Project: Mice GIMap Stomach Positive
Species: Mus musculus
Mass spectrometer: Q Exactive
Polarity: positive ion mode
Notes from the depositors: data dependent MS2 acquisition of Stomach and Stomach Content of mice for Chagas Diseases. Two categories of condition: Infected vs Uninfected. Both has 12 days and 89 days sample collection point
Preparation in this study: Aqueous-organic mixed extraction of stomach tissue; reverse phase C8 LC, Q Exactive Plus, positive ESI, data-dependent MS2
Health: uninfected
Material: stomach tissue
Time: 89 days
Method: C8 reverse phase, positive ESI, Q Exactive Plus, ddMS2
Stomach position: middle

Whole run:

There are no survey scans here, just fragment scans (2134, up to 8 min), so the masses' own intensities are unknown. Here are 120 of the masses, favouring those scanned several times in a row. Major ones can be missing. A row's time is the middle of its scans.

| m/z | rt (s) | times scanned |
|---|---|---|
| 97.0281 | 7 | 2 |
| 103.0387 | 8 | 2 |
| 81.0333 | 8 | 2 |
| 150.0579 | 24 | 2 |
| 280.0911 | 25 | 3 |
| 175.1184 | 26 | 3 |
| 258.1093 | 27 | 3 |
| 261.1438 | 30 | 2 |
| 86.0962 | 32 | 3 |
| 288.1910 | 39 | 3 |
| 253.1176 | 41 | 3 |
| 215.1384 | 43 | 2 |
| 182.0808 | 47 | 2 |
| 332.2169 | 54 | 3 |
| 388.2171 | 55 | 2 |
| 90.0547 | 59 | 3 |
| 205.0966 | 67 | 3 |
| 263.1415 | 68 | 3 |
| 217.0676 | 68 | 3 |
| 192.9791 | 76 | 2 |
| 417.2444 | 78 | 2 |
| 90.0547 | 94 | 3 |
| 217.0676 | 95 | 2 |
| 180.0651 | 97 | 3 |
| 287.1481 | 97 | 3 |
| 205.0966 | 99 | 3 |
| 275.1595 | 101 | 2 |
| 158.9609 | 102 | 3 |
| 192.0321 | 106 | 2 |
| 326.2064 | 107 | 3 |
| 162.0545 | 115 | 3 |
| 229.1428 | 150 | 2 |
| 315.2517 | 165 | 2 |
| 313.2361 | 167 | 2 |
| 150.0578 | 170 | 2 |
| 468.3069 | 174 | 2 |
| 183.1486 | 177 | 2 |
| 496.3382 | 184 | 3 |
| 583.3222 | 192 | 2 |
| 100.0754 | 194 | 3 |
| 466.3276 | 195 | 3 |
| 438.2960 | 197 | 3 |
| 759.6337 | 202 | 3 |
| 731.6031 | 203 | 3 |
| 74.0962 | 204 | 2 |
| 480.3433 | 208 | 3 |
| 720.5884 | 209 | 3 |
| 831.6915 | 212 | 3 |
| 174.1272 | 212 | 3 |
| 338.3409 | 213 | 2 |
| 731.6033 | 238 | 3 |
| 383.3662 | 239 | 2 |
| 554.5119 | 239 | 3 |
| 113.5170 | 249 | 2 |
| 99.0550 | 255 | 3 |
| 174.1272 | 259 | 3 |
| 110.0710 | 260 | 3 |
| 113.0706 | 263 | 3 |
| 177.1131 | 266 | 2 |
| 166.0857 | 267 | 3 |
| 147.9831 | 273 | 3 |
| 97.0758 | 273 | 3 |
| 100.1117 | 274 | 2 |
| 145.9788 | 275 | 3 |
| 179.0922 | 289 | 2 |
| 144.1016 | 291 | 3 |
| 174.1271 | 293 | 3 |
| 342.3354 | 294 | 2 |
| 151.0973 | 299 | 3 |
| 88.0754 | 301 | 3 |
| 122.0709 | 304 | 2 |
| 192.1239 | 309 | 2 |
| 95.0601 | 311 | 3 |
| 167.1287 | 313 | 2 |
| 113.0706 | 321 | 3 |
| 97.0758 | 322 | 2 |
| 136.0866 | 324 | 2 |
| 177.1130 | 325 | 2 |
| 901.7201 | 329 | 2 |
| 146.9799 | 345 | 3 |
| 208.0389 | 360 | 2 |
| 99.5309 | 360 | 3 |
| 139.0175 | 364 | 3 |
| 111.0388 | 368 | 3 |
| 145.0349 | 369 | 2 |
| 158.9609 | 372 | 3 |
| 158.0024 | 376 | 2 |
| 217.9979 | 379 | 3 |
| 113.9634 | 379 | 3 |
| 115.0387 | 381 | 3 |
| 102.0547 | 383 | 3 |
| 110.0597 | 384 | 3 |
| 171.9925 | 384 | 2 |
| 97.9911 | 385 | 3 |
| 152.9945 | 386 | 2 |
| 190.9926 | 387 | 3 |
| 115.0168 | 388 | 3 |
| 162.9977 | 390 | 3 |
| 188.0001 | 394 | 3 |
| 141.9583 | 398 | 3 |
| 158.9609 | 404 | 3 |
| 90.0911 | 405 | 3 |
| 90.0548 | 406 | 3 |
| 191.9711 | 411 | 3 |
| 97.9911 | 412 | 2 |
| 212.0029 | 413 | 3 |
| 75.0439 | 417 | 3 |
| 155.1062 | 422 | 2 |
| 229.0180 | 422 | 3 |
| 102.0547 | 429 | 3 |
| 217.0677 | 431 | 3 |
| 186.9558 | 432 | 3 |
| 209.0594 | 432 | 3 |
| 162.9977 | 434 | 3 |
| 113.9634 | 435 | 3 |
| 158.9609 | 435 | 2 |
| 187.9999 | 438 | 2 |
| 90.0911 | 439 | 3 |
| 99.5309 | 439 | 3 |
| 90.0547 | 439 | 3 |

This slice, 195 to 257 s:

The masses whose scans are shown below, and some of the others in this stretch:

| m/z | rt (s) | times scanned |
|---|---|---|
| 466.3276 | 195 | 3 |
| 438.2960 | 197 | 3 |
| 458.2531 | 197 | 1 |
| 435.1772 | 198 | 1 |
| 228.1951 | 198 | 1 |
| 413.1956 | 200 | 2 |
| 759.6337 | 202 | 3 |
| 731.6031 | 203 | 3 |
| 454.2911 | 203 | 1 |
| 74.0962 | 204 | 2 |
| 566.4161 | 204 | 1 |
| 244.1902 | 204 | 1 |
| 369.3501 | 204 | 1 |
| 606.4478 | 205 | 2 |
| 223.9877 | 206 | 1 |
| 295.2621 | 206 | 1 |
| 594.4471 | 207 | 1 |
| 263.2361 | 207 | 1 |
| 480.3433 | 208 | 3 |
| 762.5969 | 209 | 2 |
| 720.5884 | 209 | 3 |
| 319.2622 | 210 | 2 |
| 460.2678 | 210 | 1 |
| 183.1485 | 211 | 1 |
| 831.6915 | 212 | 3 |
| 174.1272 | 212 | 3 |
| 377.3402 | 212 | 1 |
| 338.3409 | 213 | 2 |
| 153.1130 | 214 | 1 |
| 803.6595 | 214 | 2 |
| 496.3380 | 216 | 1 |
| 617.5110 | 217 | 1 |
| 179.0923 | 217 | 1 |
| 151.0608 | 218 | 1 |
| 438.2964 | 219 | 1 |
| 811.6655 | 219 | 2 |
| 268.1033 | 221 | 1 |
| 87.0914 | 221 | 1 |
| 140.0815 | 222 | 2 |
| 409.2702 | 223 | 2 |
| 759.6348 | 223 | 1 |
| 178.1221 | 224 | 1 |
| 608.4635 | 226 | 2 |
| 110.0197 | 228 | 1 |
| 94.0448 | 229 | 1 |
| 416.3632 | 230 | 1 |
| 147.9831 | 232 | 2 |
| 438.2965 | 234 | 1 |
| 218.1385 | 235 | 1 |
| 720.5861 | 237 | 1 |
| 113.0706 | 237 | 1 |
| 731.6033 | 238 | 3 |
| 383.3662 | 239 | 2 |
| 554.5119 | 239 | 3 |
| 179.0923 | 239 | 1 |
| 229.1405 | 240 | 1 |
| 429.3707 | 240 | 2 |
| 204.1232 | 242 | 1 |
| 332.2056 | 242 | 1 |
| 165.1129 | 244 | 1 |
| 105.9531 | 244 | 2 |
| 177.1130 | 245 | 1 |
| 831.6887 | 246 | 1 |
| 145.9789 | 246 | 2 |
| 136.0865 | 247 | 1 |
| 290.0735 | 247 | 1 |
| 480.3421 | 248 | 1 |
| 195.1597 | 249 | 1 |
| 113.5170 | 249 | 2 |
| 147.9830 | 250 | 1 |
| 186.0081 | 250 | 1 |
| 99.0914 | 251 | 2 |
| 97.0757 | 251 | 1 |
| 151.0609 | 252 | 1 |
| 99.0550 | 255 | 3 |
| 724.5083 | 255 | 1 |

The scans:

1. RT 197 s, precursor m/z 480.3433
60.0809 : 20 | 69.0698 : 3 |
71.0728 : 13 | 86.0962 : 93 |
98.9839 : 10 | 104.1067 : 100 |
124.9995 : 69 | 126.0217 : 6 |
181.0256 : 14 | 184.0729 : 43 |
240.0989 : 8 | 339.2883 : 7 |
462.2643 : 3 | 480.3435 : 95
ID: Composition C24H51NO6P+; not identified further.
Assigned peaks:
480.3435: precursor
339.2883: C21H39O3+
240.0989: C8H19NO5P+
184.0729: C5H15NO4P+
181.0256: C5H10O5P+
124.9995: C2H6O4P+
104.1067: C5H14NO+
98.9839: H4O4P+
86.0962: C5H12N+
60.0809: C3H10N+

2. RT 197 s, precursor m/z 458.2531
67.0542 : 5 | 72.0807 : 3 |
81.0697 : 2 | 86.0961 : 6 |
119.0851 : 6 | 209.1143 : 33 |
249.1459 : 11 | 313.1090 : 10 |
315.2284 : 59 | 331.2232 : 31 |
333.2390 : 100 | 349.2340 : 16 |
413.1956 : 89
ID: Mass differences fit C2H7N to 413.1956. Low-mass fragments fit 119.0851 C9H11+, 86.0961 C5H12N+.

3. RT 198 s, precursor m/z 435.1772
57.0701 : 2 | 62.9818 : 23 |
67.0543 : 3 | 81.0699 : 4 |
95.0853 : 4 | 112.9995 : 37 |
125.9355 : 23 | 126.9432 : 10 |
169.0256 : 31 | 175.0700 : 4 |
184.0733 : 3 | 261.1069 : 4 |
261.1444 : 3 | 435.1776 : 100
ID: Low-mass fragments fit 95.0853 C7H11+, 81.0699 C6H9+, 67.0543 C5H7+, 57.0701 C4H9+.

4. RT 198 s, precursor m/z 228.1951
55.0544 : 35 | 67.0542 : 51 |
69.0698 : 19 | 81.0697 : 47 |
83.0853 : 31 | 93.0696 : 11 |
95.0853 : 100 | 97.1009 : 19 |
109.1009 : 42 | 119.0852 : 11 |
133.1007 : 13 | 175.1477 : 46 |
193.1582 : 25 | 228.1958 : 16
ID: Composition C13H26NO2+; not identified further.
Assigned peaks:
228.1958: precursor
193.1582: C13H21O+ loss of H2O + NH3
175.1477: C13H19+ loss of 2 H2O + NH3
133.1007: C10H13+
119.0852: C9H11+
109.1009: C8H13+
97.1009: C7H13+
95.0853: C7H11+
93.0696: C7H9+
83.0853: C6H11+
81.0697: C6H9+
69.0698: C5H9+
67.0542: C5H7+
55.0544: C4H7+

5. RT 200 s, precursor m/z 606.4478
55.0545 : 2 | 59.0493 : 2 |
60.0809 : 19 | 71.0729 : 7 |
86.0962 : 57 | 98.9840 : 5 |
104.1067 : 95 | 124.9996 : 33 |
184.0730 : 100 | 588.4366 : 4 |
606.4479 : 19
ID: Level 3: LPC 24:1 | C32H64NO7P | [M+H]+.
Assigned peaks:
606.4479: precursor
588.4366: C32H63NO6P+ loss of H2O
184.0730: C5H15NO4P+
124.9996: C2H6O4P+
104.1067: C5H14NO+
98.9840: H4O4P+
86.0962: C5H12N+
60.0809: C3H10N+

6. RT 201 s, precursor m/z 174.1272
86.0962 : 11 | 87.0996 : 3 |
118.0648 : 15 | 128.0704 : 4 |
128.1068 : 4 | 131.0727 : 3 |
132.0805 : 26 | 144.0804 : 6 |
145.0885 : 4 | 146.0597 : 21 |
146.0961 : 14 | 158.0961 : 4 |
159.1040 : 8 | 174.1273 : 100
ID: Composition C12H16N+; not identified further.
Possible structures (probability):
2,2,4-Trimethyl-1,2-dihydroquinoline, CC1=CC(C)(C)Nc2ccccc21 as [M+H]+: 0.15
2-(1,2,3,4-tetrahydroquinolin-2-yl)propan-2-ol, CC(C)(O)C1CCc2ccccc2N1 as [M+H-H2O]+: 0.04
not listed: 0.81
Assigned peaks:
174.1273: precursor
159.1040: C11H13N+•
158.0961: C11H12N+ loss of CH4
146.0961: C10H12N+ loss of C2H4
145.0885: C10H11N+•
144.0804: C10H10N+ loss of C2H6
132.0805: C9H10N+ loss of C3H6
131.0727: C9H9N+•
118.0648: C8H8N+ loss of C4H8
86.0962: C5H12N+ loss of C7H4

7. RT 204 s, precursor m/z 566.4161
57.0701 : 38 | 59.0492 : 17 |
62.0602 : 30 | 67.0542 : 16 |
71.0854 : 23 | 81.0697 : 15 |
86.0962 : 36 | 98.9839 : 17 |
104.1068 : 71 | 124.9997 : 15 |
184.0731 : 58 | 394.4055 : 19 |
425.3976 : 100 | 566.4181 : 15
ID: Composition C29H61NO7P+; not identified further. Likely class: Glycerophospholipids.
Assigned peaks:
566.4181: precursor
425.3976: C27H53O3+
184.0731: C5H15NO4P+
124.9997: C2H6O4P+
104.1068: C5H14NO+
98.9839: H4O4P+
86.0962: C5H12N+
81.0697: C6H9+
71.0854: C5H11+
67.0542: C5H7+
62.0602: C2H8NO+
59.0492: C3H7O+
57.0701: C4H9+

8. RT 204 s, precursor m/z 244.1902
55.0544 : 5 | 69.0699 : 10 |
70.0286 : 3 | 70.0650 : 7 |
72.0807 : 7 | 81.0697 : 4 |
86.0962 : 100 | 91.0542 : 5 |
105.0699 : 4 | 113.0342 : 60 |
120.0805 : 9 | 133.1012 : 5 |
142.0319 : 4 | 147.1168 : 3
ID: Ion C13H26NO3+, likely [M+H]+ of C13H25NO3; structure open. Likely class: Carboxylic acids and derivatives.
Possible structures for C13H25NO3 [M+H]+ (probability):
2-(heptanoylamino)-3-methylpentanoic acid, CCCCCCC(=O)NC(C(=O)O)C(C)CC (in silico): 0.07
2-(heptanoylamino)hexanoic acid, CCCCCCC(=O)NC(CCCC)C(=O)O: 0.03
not listed: 0.90
Assigned peaks:
133.1012: C10H13+
120.0805: C8H10N+
91.0542: C7H7+
86.0962: C5H12N+
81.0697: C6H9+
72.0807: C4H10N+
70.0650: C4H8N+
69.0699: C5H9+
55.0544: C4H7+

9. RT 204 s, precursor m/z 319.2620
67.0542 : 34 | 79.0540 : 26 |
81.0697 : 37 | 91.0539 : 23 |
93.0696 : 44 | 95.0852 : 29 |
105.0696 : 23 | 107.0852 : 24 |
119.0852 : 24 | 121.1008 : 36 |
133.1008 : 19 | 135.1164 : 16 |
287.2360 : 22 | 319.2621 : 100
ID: A weak lead: FA 20:3;O methyl ester, C21H36O3, [M+H-H2O]+.
Assigned peaks:
319.2621: precursor
287.2360: C20H31O+ loss of CH4O
135.1164: C10H15+
133.1008: C10H13+
121.1008: C9H13+
119.0852: C9H11+
107.0852: C8H11+
105.0696: C8H9+
95.0852: C7H11+
93.0696: C7H9+
91.0539: C7H7+
81.0697: C6H9+
79.0540: C6H7+
67.0542: C5H7+

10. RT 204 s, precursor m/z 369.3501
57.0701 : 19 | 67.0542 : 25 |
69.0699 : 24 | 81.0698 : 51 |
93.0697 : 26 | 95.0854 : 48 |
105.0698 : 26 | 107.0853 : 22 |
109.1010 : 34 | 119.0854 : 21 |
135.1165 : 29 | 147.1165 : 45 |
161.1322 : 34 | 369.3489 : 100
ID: Composition C27H45+; not identified further.
Assigned peaks:
369.3489: precursor
161.1322: C12H17+
147.1165: C11H15+
135.1165: C10H15+
119.0854: C9H11+
109.1010: C8H13+
107.0853: C8H11+
105.0698: C8H9+
95.0854: C7H11+
93.0697: C7H9+
81.0698: C6H9+
69.0699: C5H9+
67.0542: C5H7+
57.0701: C4H9+

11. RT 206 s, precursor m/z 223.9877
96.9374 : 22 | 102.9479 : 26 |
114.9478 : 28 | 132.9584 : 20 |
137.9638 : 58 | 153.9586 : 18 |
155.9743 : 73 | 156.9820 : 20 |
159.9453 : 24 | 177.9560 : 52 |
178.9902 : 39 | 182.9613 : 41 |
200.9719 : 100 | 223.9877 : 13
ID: Likely inorganic or metal-containing ion.

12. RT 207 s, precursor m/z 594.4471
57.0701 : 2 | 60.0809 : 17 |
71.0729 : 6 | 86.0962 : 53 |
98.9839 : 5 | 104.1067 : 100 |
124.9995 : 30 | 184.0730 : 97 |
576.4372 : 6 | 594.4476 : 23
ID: [M+H]+ of LPC 23:0, C31H64NO7P (rule-based lipid annotation). The spectrum gives chain length, not branching or attachment site.
Assigned peaks:
594.4476: precursor
576.4372: C31H63NO6P+ loss of H2O
184.0730: C5H15NO4P+
124.9995: C2H6O4P+
104.1067: C5H14NO+
98.9839: H4O4P+
86.0962: C5H12N+
60.0809: C3H10N+

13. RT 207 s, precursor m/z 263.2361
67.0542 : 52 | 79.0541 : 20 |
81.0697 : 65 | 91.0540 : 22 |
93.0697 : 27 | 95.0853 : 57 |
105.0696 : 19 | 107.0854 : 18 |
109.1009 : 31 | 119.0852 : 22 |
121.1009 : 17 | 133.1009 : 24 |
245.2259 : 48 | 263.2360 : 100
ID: Composition C18H31O+; not identified further.
Assigned peaks:
263.2360: precursor
245.2259: C18H29+ loss of H2O
133.1009: C10H13+
121.1009: C9H13+
119.0852: C9H11+
109.1009: C8H13+
107.0854: C8H11+
105.0696: C8H9+
95.0853: C7H11+
93.0697: C7H9+
91.0540: C7H7+
81.0697: C6H9+
79.0541: C6H7+
67.0542: C5H7+

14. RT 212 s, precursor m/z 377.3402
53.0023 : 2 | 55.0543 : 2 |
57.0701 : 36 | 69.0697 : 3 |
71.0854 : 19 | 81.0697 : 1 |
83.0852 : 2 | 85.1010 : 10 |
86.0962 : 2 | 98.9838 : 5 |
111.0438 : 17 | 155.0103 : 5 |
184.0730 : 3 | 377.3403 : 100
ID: [M+H]+ of C25H44O2; a weak lead is 5-Nonadecylresorcinol, CCCCCCCCCCCCCCCCCCCc1cc(O)cc(O)c1 or something close to it.
Assigned peaks:
377.3403: precursor
111.0438: C6H7O2+
85.1010: C6H13+
83.0852: C6H11+
71.0854: C5H11+
69.0697: C5H9+
57.0701: C4H9+
55.0543: C4H7+
53.0023: C3HO+

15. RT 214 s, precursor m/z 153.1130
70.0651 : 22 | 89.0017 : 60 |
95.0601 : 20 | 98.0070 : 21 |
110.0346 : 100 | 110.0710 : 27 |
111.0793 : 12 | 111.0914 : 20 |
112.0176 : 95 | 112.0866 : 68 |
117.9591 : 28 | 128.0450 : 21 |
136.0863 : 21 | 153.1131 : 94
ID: Tentative composition C7H13N4+.

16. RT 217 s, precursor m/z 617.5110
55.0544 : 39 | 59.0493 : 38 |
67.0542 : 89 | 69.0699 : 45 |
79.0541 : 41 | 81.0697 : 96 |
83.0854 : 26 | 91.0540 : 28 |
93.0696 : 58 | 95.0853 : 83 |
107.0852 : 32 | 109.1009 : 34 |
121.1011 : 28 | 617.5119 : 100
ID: Tentative composition C39H69O5+.
Assigned peaks:
617.5119: precursor
121.1011: C9H13+
109.1009: C8H13+
107.0852: C8H11+
95.0853: C7H11+
93.0696: C7H9+
91.0540: C7H7+
83.0854: C6H11+
81.0697: C6H9+
79.0541: C6H7+
69.0699: C5H9+
67.0542: C5H7+
59.0493: C3H7O+
55.0544: C4H7+

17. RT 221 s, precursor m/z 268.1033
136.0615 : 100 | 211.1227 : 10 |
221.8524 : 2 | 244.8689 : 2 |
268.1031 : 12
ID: Ion C10H14N5O4+, likely [M+H]+ of C10H13N5O4; structure open.
Possible structures for C10H13N5O4 [M+H]+ (probability):
2-(hydroxymethyl)-5-(2-imino-1H-purin-9-yl)oxolane-3,4-diol, N=c1nc2c(c[nH]1)ncn2C1OC(CO)C(O)C1O: 0.22
2-(6-aminopurin-9-yl)-5-methoxyoxolane-3,4-diol, COC1OC(n2cnc3c(N)ncnc32)C(O)C1O: 0.10
Adenosine, Nc1ncnc2c1ncn2C1OC(CO)C(O)C1O: 0.08
not listed: 0.60
Assigned peaks:
268.1031: precursor
136.0615: C5H6N5+

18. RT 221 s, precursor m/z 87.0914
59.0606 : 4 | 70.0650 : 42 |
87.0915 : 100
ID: [M+H]+ of C4H10N2; best candidate, uncertain: Piperazine, C1CNCCN1.
Possible structures for C4H10N2 [M+H]+ (probability):
Piperazine, C1CNCCN1: 0.69
pyrrolidin-3-amine, NC1CCNC1: 0.04
not listed: 0.27
Assigned peaks:
87.0915: precursor
70.0650: C4H8N+ loss of NH3
59.0606: C2H7N2+ loss of C2H4

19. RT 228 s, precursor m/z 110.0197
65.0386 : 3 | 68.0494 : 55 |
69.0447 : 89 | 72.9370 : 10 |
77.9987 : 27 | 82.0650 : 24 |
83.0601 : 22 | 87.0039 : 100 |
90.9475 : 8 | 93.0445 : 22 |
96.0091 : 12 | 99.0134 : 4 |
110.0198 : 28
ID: Unassigned.

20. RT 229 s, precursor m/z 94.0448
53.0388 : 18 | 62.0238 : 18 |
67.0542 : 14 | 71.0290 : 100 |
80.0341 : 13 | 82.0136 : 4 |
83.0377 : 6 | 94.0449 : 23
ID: No annotation.

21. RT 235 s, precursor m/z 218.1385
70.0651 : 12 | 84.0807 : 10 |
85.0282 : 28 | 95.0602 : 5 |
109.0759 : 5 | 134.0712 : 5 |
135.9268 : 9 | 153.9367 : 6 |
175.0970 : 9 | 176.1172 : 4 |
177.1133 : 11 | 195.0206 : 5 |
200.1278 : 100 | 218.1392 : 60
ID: Tentative composition C10H20NO4+.
Assigned peaks:
218.1392: precursor
200.1278: C10H18NO3+ loss of H2O
175.0970: C8H15O4+ loss of C2H5N
85.0282: C4H5O2+
84.0807: C5H10N+
70.0651: C4H8N+

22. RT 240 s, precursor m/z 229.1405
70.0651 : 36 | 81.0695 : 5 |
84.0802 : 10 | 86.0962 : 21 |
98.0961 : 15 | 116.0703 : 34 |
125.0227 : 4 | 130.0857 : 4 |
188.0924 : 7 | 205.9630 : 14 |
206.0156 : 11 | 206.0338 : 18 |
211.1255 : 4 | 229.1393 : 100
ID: Low-mass fragments fit 98.0961 C6H12N+, 86.0962 C5H12N+, 84.0802 C5H10N+, 70.0651 C4H8N+.

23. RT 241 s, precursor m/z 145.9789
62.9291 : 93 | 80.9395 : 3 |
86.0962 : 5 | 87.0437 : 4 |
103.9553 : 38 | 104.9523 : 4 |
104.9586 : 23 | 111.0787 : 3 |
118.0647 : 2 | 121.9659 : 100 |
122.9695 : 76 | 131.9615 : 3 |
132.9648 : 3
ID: Likely inorganic or metal-containing ion.

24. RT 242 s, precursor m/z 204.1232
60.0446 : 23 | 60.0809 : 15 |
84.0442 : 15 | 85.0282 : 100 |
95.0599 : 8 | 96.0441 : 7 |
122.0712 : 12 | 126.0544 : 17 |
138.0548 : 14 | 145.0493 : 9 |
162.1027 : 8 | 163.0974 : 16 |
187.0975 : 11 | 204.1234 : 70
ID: Tentative composition C9H18NO4+. A better scan would help confirm this.
Assigned peaks:
204.1234: precursor
145.0493: C6H9O4+ loss of C3H9N
138.0548: C7H8NO2+
126.0544: C6H8NO2+
96.0441: C5H6NO+
85.0282: C4H5O2+
84.0442: C4H6NO+
60.0809: C3H10N+
60.0446: C2H6NO+

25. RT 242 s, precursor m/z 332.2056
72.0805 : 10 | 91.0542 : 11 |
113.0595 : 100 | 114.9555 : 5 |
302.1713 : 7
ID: Candidate ion formulas, none certain: C16H30NO6+, score 0.84. Under C16H30NO6+: peaks explained: 113.0595 C6H9O2+, 91.0542 C7H7+, 72.0805 C4H10N+.

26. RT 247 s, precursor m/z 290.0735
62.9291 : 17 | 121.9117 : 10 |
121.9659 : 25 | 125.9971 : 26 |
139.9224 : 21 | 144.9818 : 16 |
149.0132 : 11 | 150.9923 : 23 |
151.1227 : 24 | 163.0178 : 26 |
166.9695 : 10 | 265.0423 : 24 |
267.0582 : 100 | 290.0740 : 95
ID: No annotation.

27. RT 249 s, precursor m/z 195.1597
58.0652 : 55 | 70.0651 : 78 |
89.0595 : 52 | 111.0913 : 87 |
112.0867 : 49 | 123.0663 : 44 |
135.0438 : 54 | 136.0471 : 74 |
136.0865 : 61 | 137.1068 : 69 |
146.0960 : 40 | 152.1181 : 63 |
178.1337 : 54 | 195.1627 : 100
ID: Mass differences fit NH3 to 178.1337, C3H9N to 136.0865. Low-mass fragments fit 152.1181 C8H14N3+, 137.1068 C8H13N2+, 136.0865 C7H10N3+, 123.0663 C5H7N4+, 112.0867 C5H10N3+, 111.0913 C6H11N2+, 70.0651 C4H8N+, 58.0652 C3H8N+.

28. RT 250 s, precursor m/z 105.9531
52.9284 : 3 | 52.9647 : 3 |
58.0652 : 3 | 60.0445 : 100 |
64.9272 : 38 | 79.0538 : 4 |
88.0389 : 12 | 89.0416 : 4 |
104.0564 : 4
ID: No annotation.

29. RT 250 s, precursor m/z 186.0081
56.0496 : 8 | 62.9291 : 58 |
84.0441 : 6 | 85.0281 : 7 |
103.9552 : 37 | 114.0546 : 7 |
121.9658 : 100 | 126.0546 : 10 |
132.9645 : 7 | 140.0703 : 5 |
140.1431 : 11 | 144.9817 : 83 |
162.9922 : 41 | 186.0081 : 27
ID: Likely inorganic or metal-containing ion.

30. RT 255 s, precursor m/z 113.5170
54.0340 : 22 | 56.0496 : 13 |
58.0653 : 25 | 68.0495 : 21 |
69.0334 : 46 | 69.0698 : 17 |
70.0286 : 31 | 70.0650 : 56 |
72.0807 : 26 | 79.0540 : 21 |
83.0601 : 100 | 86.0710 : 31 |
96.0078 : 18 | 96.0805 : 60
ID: No annotation.

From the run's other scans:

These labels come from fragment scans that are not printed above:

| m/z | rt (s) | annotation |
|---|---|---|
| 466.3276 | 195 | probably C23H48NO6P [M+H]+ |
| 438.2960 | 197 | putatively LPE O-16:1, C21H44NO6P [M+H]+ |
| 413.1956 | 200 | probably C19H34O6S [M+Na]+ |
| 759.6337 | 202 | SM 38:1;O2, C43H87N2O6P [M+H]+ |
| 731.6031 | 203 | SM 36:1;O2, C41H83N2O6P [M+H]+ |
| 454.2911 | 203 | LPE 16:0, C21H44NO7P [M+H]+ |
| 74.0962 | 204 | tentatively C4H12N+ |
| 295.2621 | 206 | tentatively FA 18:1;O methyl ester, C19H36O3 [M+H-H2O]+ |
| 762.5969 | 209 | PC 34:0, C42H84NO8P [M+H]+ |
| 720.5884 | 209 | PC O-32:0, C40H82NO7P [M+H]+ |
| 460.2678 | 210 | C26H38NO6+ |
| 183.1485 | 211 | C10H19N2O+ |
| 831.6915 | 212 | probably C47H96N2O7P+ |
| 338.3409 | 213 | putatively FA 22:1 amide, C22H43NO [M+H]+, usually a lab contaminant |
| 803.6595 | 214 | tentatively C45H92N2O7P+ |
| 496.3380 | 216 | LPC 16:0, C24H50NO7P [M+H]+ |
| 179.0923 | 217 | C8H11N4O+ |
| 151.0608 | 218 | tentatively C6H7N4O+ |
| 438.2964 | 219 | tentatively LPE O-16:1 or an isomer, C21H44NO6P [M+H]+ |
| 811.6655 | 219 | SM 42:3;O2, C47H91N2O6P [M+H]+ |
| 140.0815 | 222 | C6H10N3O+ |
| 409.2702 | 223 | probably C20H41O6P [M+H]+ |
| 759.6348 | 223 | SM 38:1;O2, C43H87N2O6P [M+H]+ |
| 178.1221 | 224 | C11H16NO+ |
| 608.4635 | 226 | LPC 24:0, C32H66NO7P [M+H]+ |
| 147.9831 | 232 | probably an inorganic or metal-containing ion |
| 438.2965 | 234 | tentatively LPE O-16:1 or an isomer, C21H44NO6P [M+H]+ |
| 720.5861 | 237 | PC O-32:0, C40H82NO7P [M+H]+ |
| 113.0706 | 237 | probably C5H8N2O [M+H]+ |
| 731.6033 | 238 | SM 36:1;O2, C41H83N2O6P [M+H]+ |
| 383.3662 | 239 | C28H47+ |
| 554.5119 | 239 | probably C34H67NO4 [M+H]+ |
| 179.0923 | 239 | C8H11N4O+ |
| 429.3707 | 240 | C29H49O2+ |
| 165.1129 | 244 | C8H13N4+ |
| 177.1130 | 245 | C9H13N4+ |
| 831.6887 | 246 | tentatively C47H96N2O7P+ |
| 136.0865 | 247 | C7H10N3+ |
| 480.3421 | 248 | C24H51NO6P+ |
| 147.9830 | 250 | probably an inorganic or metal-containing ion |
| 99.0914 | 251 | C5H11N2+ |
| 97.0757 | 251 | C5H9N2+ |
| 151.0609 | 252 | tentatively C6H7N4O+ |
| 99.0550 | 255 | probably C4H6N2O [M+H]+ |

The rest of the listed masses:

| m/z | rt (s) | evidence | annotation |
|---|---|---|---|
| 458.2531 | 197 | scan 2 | no label |
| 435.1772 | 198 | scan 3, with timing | probably [M+2Na-H]+ of the molecule that gives 413.1956 (C19H34O6S) |
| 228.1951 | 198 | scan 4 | C13H26NO2+ |
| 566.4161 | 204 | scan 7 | C29H61NO7P+ |
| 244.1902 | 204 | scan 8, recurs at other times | probably C13H25NO3 [M+H]+ (perhaps background, or a peak's tail) |
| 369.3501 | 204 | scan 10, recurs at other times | C27H45+ (perhaps background, or a peak's tail) |
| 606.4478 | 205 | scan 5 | LPC 24:1, C32H64NO7P [M+H]+ |
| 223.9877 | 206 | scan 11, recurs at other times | probably an inorganic or metal-containing ion (perhaps background, or a peak's tail) |
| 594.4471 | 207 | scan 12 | LPC 23:0, C31H64NO7P [M+H]+ |
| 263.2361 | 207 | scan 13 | C18H31O+ |
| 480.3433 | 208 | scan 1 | C24H51NO6P+ |
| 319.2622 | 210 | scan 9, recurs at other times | tentatively FA 20:3;O methyl ester, C21H36O3 [M+H-H2O]+ (perhaps background, or a peak's tail) |
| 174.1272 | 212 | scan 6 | C12H16N+ |
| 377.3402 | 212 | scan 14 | tentatively 5-Nonadecylresorcinol or an isomer, C25H44O2 [M+H]+ |
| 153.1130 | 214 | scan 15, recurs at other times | tentatively C7H13N4+ (perhaps background, or a peak's tail) |
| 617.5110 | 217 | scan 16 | tentatively C39H69O5+ |
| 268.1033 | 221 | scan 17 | probably C10H13N5O4 [M+H]+ |
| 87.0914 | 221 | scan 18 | tentatively Piperazine, C4H10N2 [M+H]+ |
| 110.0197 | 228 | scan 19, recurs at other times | no label (perhaps background, or a peak's tail) |
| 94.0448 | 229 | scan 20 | no label |
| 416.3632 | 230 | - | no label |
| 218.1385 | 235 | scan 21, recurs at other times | tentatively C10H20NO4+ (perhaps background, or a peak's tail) |
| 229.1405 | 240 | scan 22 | no label |
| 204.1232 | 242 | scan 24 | tentatively C9H18NO4+ |
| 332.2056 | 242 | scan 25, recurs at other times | no label (perhaps background, or a peak's tail) |
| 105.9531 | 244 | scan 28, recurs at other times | no label (perhaps background, or a peak's tail) |
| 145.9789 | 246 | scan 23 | probably an inorganic or metal-containing ion |
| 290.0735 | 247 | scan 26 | no label |
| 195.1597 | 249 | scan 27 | no label |
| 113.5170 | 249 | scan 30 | no label |
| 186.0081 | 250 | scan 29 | probably an inorganic or metal-containing ion |
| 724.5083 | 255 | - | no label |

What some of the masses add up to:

- At 200 s, 2 masses probably come from one molecule, C19H34O6S: 413.1956 [M+Na]+ and 435.1772 [M+2Na-H]+.